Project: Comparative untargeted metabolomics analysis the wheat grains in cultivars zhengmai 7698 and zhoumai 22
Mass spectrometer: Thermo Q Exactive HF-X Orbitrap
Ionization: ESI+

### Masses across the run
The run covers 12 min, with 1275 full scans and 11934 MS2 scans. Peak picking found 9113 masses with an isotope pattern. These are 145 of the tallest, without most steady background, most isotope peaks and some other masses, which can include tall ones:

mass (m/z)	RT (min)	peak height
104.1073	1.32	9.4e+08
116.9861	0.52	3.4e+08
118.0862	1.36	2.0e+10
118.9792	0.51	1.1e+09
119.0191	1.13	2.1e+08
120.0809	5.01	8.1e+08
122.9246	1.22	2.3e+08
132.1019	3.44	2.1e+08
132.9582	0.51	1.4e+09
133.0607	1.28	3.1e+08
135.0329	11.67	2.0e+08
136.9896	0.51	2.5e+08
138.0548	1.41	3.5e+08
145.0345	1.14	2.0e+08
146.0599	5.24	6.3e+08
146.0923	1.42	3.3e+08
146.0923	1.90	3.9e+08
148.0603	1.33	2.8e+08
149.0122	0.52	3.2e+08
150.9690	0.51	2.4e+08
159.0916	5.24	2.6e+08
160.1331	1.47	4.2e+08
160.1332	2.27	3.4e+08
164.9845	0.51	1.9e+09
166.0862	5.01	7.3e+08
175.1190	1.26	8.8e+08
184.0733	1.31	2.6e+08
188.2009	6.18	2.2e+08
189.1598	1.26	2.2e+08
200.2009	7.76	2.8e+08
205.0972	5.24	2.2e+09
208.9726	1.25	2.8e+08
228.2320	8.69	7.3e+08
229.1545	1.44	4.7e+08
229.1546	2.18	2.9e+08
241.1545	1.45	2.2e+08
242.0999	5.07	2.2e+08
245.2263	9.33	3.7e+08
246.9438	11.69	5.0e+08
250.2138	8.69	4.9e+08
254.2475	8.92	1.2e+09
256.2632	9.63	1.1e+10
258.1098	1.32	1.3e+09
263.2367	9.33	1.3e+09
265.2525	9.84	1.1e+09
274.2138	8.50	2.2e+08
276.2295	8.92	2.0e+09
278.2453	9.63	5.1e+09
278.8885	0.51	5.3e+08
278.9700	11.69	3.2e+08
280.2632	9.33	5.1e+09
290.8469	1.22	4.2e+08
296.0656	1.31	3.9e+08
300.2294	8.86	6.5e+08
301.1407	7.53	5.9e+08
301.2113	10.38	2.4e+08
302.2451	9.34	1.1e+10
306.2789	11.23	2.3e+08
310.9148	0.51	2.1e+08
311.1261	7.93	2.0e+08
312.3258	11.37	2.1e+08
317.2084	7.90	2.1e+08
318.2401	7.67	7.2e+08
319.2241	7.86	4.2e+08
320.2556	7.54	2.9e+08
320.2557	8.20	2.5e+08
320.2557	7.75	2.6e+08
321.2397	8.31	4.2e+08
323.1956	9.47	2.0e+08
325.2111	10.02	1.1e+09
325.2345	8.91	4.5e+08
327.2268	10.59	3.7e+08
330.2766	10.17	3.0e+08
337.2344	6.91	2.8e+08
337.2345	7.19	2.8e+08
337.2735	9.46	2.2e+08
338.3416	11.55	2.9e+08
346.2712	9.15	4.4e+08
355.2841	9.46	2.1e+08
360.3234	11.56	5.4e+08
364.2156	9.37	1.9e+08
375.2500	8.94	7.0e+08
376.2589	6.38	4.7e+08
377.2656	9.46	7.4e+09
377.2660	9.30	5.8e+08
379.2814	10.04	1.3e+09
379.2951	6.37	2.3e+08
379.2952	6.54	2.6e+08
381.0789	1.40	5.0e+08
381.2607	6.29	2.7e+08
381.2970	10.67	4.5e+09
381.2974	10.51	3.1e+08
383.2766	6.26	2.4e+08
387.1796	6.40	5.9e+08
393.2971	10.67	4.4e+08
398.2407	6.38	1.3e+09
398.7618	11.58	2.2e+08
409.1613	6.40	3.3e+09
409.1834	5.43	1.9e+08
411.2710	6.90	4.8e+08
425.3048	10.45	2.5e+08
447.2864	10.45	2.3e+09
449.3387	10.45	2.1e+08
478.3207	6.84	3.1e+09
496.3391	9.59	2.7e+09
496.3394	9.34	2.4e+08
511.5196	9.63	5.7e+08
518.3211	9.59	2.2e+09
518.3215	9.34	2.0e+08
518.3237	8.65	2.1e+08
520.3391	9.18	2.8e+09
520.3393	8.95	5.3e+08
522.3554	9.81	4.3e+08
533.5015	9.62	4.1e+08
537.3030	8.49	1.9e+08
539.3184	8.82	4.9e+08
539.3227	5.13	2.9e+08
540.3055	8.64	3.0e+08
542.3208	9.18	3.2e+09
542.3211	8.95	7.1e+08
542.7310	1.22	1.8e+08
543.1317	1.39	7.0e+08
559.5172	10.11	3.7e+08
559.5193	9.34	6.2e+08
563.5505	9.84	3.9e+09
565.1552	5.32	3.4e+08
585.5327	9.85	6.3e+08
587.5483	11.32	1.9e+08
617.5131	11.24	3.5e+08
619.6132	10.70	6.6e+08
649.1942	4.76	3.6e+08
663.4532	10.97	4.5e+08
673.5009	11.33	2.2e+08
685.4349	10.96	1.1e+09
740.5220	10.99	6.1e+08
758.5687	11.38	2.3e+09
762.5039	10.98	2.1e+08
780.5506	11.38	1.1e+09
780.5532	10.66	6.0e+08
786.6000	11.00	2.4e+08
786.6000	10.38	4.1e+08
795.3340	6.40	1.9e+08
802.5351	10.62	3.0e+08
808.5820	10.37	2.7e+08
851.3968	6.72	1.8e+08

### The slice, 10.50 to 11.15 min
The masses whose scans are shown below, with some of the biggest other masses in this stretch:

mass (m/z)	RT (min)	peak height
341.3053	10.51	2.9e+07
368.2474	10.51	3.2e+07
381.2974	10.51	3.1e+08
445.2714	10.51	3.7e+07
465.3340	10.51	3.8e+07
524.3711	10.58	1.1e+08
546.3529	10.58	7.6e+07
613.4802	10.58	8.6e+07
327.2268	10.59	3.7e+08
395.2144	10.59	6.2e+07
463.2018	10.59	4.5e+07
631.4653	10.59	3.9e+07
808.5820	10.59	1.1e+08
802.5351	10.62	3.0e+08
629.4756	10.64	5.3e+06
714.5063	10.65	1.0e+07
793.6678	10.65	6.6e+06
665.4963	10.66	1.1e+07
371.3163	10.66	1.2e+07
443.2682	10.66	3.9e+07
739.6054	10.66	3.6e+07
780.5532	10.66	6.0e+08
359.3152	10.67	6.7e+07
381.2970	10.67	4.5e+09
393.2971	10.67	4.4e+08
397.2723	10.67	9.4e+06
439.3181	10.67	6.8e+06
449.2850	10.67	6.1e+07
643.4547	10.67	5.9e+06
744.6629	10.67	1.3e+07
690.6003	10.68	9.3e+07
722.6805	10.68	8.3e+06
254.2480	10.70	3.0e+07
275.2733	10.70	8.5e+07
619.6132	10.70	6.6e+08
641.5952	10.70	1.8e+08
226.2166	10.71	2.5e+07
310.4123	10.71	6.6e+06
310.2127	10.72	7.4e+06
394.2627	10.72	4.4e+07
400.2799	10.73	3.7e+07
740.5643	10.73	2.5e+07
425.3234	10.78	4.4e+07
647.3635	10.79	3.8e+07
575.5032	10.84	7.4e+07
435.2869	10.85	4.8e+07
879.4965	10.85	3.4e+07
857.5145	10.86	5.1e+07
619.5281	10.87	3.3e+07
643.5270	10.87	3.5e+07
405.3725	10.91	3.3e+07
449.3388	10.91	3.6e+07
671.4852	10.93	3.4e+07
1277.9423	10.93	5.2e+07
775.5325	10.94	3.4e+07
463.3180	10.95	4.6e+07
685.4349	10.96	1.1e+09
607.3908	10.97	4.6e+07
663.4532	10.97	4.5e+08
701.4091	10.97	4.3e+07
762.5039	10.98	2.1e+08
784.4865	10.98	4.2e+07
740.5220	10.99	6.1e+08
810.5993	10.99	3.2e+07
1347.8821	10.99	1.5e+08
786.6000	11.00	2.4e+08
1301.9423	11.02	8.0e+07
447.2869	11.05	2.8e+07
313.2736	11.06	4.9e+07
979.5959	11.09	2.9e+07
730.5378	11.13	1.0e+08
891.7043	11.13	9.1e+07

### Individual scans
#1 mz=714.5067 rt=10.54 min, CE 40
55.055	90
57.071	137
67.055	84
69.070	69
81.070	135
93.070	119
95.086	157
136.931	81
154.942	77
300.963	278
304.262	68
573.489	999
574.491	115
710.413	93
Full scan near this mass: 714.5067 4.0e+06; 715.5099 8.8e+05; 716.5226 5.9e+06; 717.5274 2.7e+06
Fragments are those of a phosphatidylethanolamine. Mass fits PE 34:3, C39H72NO8P, as [M+H]+.
Fragment ions: 55.055 C4H7+; 57.071 C4H9+; 67.055 C5H7+; 69.070 C5H9+; 81.070 C6H9+; 93.070 C7H9+; 95.086 C7H11+; 573.489 C37H65O4+

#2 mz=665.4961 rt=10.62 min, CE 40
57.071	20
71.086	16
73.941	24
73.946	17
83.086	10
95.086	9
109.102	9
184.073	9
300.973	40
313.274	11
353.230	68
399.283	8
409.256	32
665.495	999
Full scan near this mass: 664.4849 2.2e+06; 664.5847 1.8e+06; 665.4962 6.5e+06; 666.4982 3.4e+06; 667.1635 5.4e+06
Ion formula probably C37H70NaO8+. This spectrum alone may not be enough to confirm it.
Fragment ions: 57.071 C4H9+; 71.086 C5H11+; 83.086 C6H11+; 95.086 C7H11+; 109.102 C8H13+; 313.274 C19H37O3+; 353.230 C18H34NaO5+; 409.256 C21H38NaO6+; 665.495 C37H70NaO8+ precursor

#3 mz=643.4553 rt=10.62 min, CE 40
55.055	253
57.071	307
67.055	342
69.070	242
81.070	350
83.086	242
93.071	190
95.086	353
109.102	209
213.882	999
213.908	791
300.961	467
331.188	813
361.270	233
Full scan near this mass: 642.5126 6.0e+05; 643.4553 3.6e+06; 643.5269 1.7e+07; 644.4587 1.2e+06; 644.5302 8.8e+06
Ion formula probably C37H64NaO7+. Another ion of the same compound would help confirm this. The spectrum may be mixed.
Fragment ions: 55.055 C4H7+; 57.071 C4H9+; 67.055 C5H7+; 69.070 C5H9+; 81.070 C6H9+; 83.086 C6H11+; 93.071 C7H9+; 95.086 C7H11+; 109.102 C8H13+; 331.188 C18H28NaO4+

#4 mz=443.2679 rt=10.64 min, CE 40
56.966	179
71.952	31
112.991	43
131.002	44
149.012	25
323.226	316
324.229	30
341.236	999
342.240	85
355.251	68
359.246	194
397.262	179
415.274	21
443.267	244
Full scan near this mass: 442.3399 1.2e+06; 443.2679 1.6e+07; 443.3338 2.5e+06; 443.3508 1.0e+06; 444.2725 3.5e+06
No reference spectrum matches. Tentative formulas, best first: C23H40ClN2O4+ 0.12. Mass differences fit CH2O2 to 397.262.

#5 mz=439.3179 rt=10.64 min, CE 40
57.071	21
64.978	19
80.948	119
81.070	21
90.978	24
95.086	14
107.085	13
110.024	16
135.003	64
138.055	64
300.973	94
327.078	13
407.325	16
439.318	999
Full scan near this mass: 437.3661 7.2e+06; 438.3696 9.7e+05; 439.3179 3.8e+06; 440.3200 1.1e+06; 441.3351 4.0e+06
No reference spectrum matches. Formula: undetermined. Fragments with one fitting formula: 110.024 C5H4NO2+, 107.085 C8H11+, 95.086 C7H11+, 81.070 C6H9+, 57.071 C4H9+.

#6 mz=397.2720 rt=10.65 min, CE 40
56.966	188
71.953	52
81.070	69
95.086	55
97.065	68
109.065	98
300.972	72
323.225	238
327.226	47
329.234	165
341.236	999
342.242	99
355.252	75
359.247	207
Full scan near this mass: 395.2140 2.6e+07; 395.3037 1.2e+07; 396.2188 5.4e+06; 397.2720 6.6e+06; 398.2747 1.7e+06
Ion formula probably C21H42KO4+. Another ion of the same compound would help confirm this. Much of the strong signal is not assigned to this ion.

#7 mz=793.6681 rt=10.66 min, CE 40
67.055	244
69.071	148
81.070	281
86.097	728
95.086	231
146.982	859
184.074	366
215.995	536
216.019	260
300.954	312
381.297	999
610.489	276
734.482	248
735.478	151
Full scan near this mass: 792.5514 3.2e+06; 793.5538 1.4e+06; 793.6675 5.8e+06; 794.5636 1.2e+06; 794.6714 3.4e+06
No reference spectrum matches. Formula: undetermined. Fragments with one fitting formula: 95.086 C7H11+, 86.097 C5H12N+, 81.070 C6H9+, 69.071 C5H9+.

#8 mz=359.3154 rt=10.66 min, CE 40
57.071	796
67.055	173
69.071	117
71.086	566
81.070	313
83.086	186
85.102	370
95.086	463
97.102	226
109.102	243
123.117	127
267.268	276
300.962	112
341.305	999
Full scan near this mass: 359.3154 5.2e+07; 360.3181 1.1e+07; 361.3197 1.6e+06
Comes out with scan 6, and together they fit one molecule, C21H42O4, as [M+K]+ there and [M+H]+ here. [M+H]+ of MG 18:0, C21H42O4; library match, given at the level the spectrum supports. The spectrum gives chain length, not branching or attachment site. Compound class: monoacylglycerol.
Fragment ions: 57.071 C4H9+; 67.055 C5H7+; 69.071 C5H9+; 71.086 C5H11+; 81.070 C6H9+; 83.086 C6H11+; 85.102 C6H13+; 95.086 C7H11+; 97.102 C7H13+; 109.102 C8H13+; 123.117 C9H15+; 267.268 C18H35O+ (loss of C3H8O3); 341.305 C21H41O3+ (loss of H2O)

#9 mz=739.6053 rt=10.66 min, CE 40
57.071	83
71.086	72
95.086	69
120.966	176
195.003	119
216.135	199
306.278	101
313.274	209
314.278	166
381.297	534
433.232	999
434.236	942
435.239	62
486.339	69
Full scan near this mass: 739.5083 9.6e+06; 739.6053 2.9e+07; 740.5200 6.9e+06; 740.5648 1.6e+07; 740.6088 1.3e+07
Comes out with scan 8, and together they fit one molecule, C21H42O4, as [M+H]+ there and [2M+Na]+ here. The ion is then C42H84NaO8+.

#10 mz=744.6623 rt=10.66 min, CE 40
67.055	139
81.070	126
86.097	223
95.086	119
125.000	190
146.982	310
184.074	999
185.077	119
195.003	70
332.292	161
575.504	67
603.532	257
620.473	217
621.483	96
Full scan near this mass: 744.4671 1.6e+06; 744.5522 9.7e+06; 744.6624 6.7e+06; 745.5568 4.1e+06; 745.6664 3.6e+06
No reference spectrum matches. Formula: undetermined. Fragments with one fitting formula: 95.086 C7H11+, 86.097 C5H12N+, 81.070 C6H9+, 67.055 C5H7+. The spectrum may be mixed.

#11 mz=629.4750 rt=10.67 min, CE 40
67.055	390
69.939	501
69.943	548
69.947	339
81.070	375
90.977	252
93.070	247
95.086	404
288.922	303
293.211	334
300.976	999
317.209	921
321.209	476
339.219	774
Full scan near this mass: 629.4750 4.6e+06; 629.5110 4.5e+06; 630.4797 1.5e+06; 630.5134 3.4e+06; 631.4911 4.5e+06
The ion is C37H66NaO6+. This scan alone may not settle the call.

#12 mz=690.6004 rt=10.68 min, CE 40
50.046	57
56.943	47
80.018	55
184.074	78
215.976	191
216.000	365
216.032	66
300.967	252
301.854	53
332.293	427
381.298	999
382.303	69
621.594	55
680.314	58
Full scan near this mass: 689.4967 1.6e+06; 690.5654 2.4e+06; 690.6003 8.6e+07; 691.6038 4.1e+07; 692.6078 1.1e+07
Ion formula probably C41H81NNaO5+. Another ion of the same compound would help confirm this.
Fragment ions: 332.293 C20H39NNaO+; 381.298 C21H42NaO4+

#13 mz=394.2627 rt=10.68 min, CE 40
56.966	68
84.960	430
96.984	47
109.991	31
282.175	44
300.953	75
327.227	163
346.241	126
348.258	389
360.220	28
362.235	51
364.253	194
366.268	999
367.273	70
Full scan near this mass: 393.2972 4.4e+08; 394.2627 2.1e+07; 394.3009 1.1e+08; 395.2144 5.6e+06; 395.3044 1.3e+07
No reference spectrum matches. Formula: undetermined. Mass differences fit CO to 366.268, CH2O2 to 348.258. The spectrum may be mixed.

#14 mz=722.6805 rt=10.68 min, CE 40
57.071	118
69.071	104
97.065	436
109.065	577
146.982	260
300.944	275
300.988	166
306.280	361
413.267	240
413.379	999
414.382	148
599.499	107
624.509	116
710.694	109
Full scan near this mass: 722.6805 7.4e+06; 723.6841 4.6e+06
Ion formula probably C49H88NO2+.
Fragment ions: 57.071 C4H9+; 69.071 C5H9+; 97.065 C6H9O+; 109.065 C7H9O+; 306.280 C20H36NO+; 413.379 C29H49O+

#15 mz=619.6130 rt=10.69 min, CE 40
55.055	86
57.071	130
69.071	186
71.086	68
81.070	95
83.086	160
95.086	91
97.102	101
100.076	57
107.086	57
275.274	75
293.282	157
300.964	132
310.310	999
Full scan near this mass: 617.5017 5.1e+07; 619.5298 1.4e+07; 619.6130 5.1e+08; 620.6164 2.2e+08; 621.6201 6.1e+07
Ion formula probably C40H79N2O2+. Class: Fatty Acyls.
Fragment ions: 55.055 C4H7+; 57.071 C4H9+; 69.071 C5H9+; 71.086 C5H11+; 81.070 C6H9+; 83.086 C6H11+; 95.086 C7H11+; 97.102 C7H13+; 100.076 C5H10NO+; 107.086 C8H11+; 275.274 C20H35+; 310.310 C20H40NO+

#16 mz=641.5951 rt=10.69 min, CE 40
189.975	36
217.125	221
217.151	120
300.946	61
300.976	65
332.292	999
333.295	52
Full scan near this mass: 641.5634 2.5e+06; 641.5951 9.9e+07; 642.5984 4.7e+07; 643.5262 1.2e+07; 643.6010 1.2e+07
Ion formula probably C40H78N2NaO2+. Another ion of the same compound would help confirm this.

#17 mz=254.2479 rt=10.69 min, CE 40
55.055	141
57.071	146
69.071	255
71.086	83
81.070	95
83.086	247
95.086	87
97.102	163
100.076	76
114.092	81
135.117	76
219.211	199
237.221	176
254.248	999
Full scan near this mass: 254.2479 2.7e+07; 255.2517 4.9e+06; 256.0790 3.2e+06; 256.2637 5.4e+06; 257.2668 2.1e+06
C16H32NO+; most likely C16H31NO as [M+H]+. No structure assigned. Class: Fatty Acyls.
Fragment ions: 55.055 C4H7+; 57.071 C4H9+; 69.071 C5H9+; 71.086 C5H11+; 81.070 C6H9+; 83.086 C6H11+; 95.086 C7H11+; 97.102 C7H13+; 100.076 C5H10NO+; 114.092 C6H12NO+; 135.117 C10H15+; 219.211 C16H27+ (loss of H2O + NH3); 237.221 C16H29O+ (loss of NH3); 254.248 C16H32NO+ precursor

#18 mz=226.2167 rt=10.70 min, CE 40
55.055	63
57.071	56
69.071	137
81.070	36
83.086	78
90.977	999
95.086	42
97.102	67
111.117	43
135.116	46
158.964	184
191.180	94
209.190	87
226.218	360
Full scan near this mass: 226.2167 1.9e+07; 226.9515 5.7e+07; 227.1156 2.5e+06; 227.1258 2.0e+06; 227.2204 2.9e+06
The ion is C14H28NO+. Much of the strong signal is not assigned to this ion. The spectrum may be mixed.

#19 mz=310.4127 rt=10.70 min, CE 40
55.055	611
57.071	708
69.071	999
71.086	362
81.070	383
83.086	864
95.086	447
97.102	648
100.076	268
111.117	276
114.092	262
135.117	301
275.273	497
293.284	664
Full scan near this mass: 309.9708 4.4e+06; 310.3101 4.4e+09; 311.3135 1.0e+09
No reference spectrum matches. Formula: undetermined. Fragments with one fitting formula: 100.076 C5H10NO+, 97.102 C7H13+, 95.086 C7H11+, 83.086 C6H11+, 81.070 C6H9+, 71.086 C5H11+, 69.071 C5H9+, 57.071 C4H9+, 55.055 C4H7+. The spectrum may be mixed.

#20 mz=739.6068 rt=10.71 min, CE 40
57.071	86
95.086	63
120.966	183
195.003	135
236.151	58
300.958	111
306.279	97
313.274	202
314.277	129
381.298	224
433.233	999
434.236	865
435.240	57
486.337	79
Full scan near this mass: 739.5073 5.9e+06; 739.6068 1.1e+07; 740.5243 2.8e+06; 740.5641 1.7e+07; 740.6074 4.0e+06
Comes out with scan 8, and together they fit one molecule, C21H42O4, as [M+H]+ there and [2M+Na]+ here. The ion is then C42H84NaO8+.

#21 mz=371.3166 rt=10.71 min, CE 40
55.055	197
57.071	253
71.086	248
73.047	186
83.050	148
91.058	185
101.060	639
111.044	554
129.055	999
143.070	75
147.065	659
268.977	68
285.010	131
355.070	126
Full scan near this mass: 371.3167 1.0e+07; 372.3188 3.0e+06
[M+H]+ of C22H42O4. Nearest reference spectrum Di(2-ethylhexyl) adipate, C(C)CCC(CC)COC(=O)CCCCC(=O)OCC(CC)CCCC; the fit is partial, so an isomer is as likely. Belongs to Lipids and lipid-like molecules / Fatty Acyls.
Fragment ions: 55.055 C4H7+; 57.071 C4H9+; 71.086 C5H11+; 83.050 C5H7O+; 101.060 C5H9O2+; 111.044 C6H7O2+; 129.055 C6H9O3+; 147.065 C6H11O4+

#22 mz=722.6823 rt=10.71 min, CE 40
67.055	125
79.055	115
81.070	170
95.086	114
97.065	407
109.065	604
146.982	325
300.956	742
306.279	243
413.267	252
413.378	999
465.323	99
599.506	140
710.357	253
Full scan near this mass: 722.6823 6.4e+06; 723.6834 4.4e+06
A weak lead: CE 22:2, C49H84O2, [M+NH4]+.
Fragment ions: 67.055 C5H7+; 79.055 C6H7+; 81.070 C6H9+; 95.086 C7H11+; 97.065 C6H9O+; 109.065 C7H9O+; 413.378 C29H49O+

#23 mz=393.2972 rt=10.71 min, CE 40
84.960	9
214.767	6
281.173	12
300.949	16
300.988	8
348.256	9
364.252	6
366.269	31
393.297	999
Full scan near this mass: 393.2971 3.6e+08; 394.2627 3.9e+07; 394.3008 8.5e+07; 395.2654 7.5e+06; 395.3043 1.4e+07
Comes out with scan 21, and the two masses fit one molecule, C22H42O4, as [M+H]+ there and [M+Na]+ here. So this ion is probably C22H42NaO4+.

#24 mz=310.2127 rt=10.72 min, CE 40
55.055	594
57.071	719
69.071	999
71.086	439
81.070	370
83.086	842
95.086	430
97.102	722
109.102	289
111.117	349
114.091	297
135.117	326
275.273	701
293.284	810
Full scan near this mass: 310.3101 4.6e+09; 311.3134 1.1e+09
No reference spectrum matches. Formula: undetermined. Fragments with one fitting formula: 135.117 C10H15+, 114.091 C6H12NO+, 111.117 C8H15+, 109.102 C8H13+, 97.102 C7H13+, 95.086 C7H11+, 83.086 C6H11+, 81.070 C6H9+, 71.086 C5H11+, 69.071 C5H9+, 57.071 C4H9+, 55.055 C4H7+. The spectrum may be mixed.

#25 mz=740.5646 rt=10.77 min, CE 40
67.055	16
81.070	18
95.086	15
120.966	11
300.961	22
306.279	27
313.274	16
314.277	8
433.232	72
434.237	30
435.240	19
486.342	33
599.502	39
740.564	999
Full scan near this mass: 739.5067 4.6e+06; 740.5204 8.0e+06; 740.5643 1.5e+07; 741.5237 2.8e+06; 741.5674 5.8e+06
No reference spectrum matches. Formula: undetermined. Fragments with one fitting formula: 95.086 C7H11+, 81.070 C6H9+, 67.055 C5H7+.

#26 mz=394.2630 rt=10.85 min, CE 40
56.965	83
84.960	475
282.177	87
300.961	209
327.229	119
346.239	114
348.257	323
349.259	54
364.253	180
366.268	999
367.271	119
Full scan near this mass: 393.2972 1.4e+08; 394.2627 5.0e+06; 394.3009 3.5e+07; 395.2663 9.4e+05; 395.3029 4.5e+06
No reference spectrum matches. Formula: undetermined. Mass differences fit CO to 366.268, CH2O2 to 348.257. The spectrum may be mixed.

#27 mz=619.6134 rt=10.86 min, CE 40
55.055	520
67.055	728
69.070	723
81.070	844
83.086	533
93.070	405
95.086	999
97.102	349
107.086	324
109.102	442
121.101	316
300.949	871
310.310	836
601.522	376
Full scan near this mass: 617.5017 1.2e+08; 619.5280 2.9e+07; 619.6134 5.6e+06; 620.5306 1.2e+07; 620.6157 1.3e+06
Ion formula probably C40H79N2O2+. The spectrum may be mixed.
Fragment ions: 55.055 C4H7+; 67.055 C5H7+; 69.070 C5H9+; 81.070 C6H9+; 83.086 C6H11+; 93.070 C7H9+; 95.086 C7H11+; 97.102 C7H13+; 107.086 C8H11+; 109.102 C8H13+; 121.101 C9H13+; 310.310 C20H40NO+

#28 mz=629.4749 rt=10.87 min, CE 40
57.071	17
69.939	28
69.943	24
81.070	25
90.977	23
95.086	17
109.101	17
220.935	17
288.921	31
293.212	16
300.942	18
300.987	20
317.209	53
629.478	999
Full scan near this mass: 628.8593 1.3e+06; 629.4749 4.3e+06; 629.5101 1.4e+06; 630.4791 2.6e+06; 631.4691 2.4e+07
Ion formula probably C37H66NaO6+.

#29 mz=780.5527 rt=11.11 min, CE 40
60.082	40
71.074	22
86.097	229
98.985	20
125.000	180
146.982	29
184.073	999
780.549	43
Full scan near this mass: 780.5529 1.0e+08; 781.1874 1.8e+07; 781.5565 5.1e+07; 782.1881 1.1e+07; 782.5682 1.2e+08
C44H79NO8P+; most likely C44H78NO8P as [M+H]+. No structure assigned. Class: Glycerophospholipids.
Fragment ions: 60.082 C3H10N+; 86.097 C5H12N+; 125.000 C2H6O4P+; 184.073 C5H15NO4P+; 780.549 C44H79NO8P+ precursor

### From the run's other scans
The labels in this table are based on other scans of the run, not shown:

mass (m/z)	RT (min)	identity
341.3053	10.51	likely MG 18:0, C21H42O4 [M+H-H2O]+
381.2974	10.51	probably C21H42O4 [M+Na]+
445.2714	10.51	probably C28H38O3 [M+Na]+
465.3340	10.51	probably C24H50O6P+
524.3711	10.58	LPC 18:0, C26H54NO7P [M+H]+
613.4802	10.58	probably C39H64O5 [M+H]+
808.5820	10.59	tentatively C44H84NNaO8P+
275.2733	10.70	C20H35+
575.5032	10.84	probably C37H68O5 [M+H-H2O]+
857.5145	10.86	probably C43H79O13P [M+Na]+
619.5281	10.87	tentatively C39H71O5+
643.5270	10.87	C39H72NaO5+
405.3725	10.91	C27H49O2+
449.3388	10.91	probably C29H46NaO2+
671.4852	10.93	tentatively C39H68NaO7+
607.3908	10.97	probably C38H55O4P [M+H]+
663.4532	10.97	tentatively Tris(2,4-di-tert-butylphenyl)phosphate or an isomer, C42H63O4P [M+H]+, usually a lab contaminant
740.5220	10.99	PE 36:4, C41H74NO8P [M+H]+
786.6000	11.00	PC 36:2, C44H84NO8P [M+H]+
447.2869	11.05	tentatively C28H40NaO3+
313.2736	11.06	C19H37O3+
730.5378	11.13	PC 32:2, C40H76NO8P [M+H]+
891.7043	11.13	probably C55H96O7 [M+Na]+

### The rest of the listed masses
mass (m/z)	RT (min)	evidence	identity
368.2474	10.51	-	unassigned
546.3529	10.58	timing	probably [M+Na]+ of the molecule that gives 524.3711 (LPC 18:0)
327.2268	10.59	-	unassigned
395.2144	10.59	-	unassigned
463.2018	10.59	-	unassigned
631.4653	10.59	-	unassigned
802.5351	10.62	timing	probably [M+Na]+ of the molecule that gives 780.5532 (C44H78NO8P)
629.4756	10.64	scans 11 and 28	probably C37H66NaO6+
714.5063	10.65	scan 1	PE 34:3, C39H72NO8P [M+H]+
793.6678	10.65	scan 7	unassigned
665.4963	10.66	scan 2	tentatively C37H70NaO8+
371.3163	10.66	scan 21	tentatively Di(2-ethylhexyl) adipate or an isomer, C22H42O4 [M+H]+, usually a lab contaminant
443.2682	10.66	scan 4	unassigned
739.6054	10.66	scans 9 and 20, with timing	probably [2M+Na]+ of the molecule that gives 359.3152 (putatively MG 18:0)
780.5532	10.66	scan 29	probably C44H78NO8P [M+H]+
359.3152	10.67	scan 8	putatively MG 18:0, C21H42O4 [M+H]+
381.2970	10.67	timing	probably [M+Na]+ of the molecule that gives 359.3152 (putatively MG 18:0)
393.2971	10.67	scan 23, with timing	probably [M+Na]+ of the molecule that gives 371.3163 (tentatively Di(2-ethylhexyl) adipate or an isomer), usually a lab contaminant
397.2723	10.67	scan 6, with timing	probably [M+K]+ of the molecule that gives 359.3152 (putatively MG 18:0)
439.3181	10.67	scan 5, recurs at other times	unassigned (perhaps background, or a peak's tail)
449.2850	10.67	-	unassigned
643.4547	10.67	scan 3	tentatively C37H64NaO7+ (the spectrum may be mixed)
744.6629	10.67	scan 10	unassigned
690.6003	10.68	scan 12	tentatively C41H81NNaO5+
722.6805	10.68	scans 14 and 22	tentatively CE 22:2, C49H84O2 [M+NH4]+
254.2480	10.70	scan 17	probably C16H31NO [M+H]+
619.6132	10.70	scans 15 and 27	tentatively C40H79N2O2+
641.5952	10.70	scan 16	tentatively C40H78N2NaO2+
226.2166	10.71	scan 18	probably C14H28NO+ (the spectrum may be mixed)
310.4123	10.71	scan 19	unassigned
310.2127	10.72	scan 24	unassigned
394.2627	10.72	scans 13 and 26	unassigned
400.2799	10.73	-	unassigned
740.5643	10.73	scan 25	unassigned
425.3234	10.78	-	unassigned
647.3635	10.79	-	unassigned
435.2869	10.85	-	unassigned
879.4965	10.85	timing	probably [M+2Na-H]+ of the molecule that gives 857.5145 (C43H79O13P)
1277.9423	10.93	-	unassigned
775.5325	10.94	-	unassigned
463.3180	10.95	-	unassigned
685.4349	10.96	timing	probably [M+Na]+ of the molecule that gives 663.4532 (tentatively Tris(2,4-di-tert-butylphenyl)phosphate or an isomer), usually a lab contaminant
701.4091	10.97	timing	probably [M+K]+ of the molecule that gives 663.4532 (tentatively Tris(2,4-di-tert-butylphenyl)phosphate or an isomer), usually a lab contaminant
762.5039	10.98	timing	probably [M+Na]+ of the molecule that gives 740.5220 (PE 36:4)
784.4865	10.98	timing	probably [M+2Na-H]+ of the molecule that gives 740.5220 (PE 36:4)
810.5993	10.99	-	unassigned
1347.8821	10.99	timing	probably [2M+Na]+ of the molecule that gives 663.4532 (tentatively Tris(2,4-di-tert-butylphenyl)phosphate or an isomer), usually a lab contaminant
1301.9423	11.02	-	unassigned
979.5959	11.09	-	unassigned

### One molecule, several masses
- At 10.58 min, 2 masses probably come from one molecule, LPC 18:0 (C26H54NO7P): 524.3711 [M+H]+ and 546.3529 [M+Na]+.
- At 10.66 min, 2 masses probably come from one molecule, tentatively Di(2-ethylhexyl) adipate or an isomer (C22H42O4), usually a lab contaminant: 371.3163 [M+H]+ and 393.2971 [M+Na]+.
- At 10.66 min, 2 masses probably come from one molecule, C44H78NO8P: 780.5532 [M+H]+ and 802.5351 [M+Na]+.
- At 10.67 min, 4 masses probably come from one molecule, putatively MG 18:0 (C21H42O4): 359.3152 [M+H]+, 381.2970 [M+Na]+, 397.2723 [M+K]+ and 739.6054 [2M+Na]+.
- At 10.86 min, 2 masses probably come from one molecule, C43H79O13P: 857.5145 [M+Na]+ and 879.4965 [M+2Na-H]+.
- At 10.97 min, 4 masses probably come from one molecule, tentatively Tris(2,4-di-tert-butylphenyl)phosphate or an isomer (C42H63O4P), usually a lab contaminant: 663.4532 [M+H]+, 685.4349 [M+Na]+, 701.4091 [M+K]+ and 1347.8821 [2M+Na]+.
- At 10.99 min, 3 masses probably come from one molecule, PE 36:4 (C41H74NO8P): 740.5220 [M+H]+, 762.5039 [M+Na]+ and 784.4865 [M+2Na-H]+.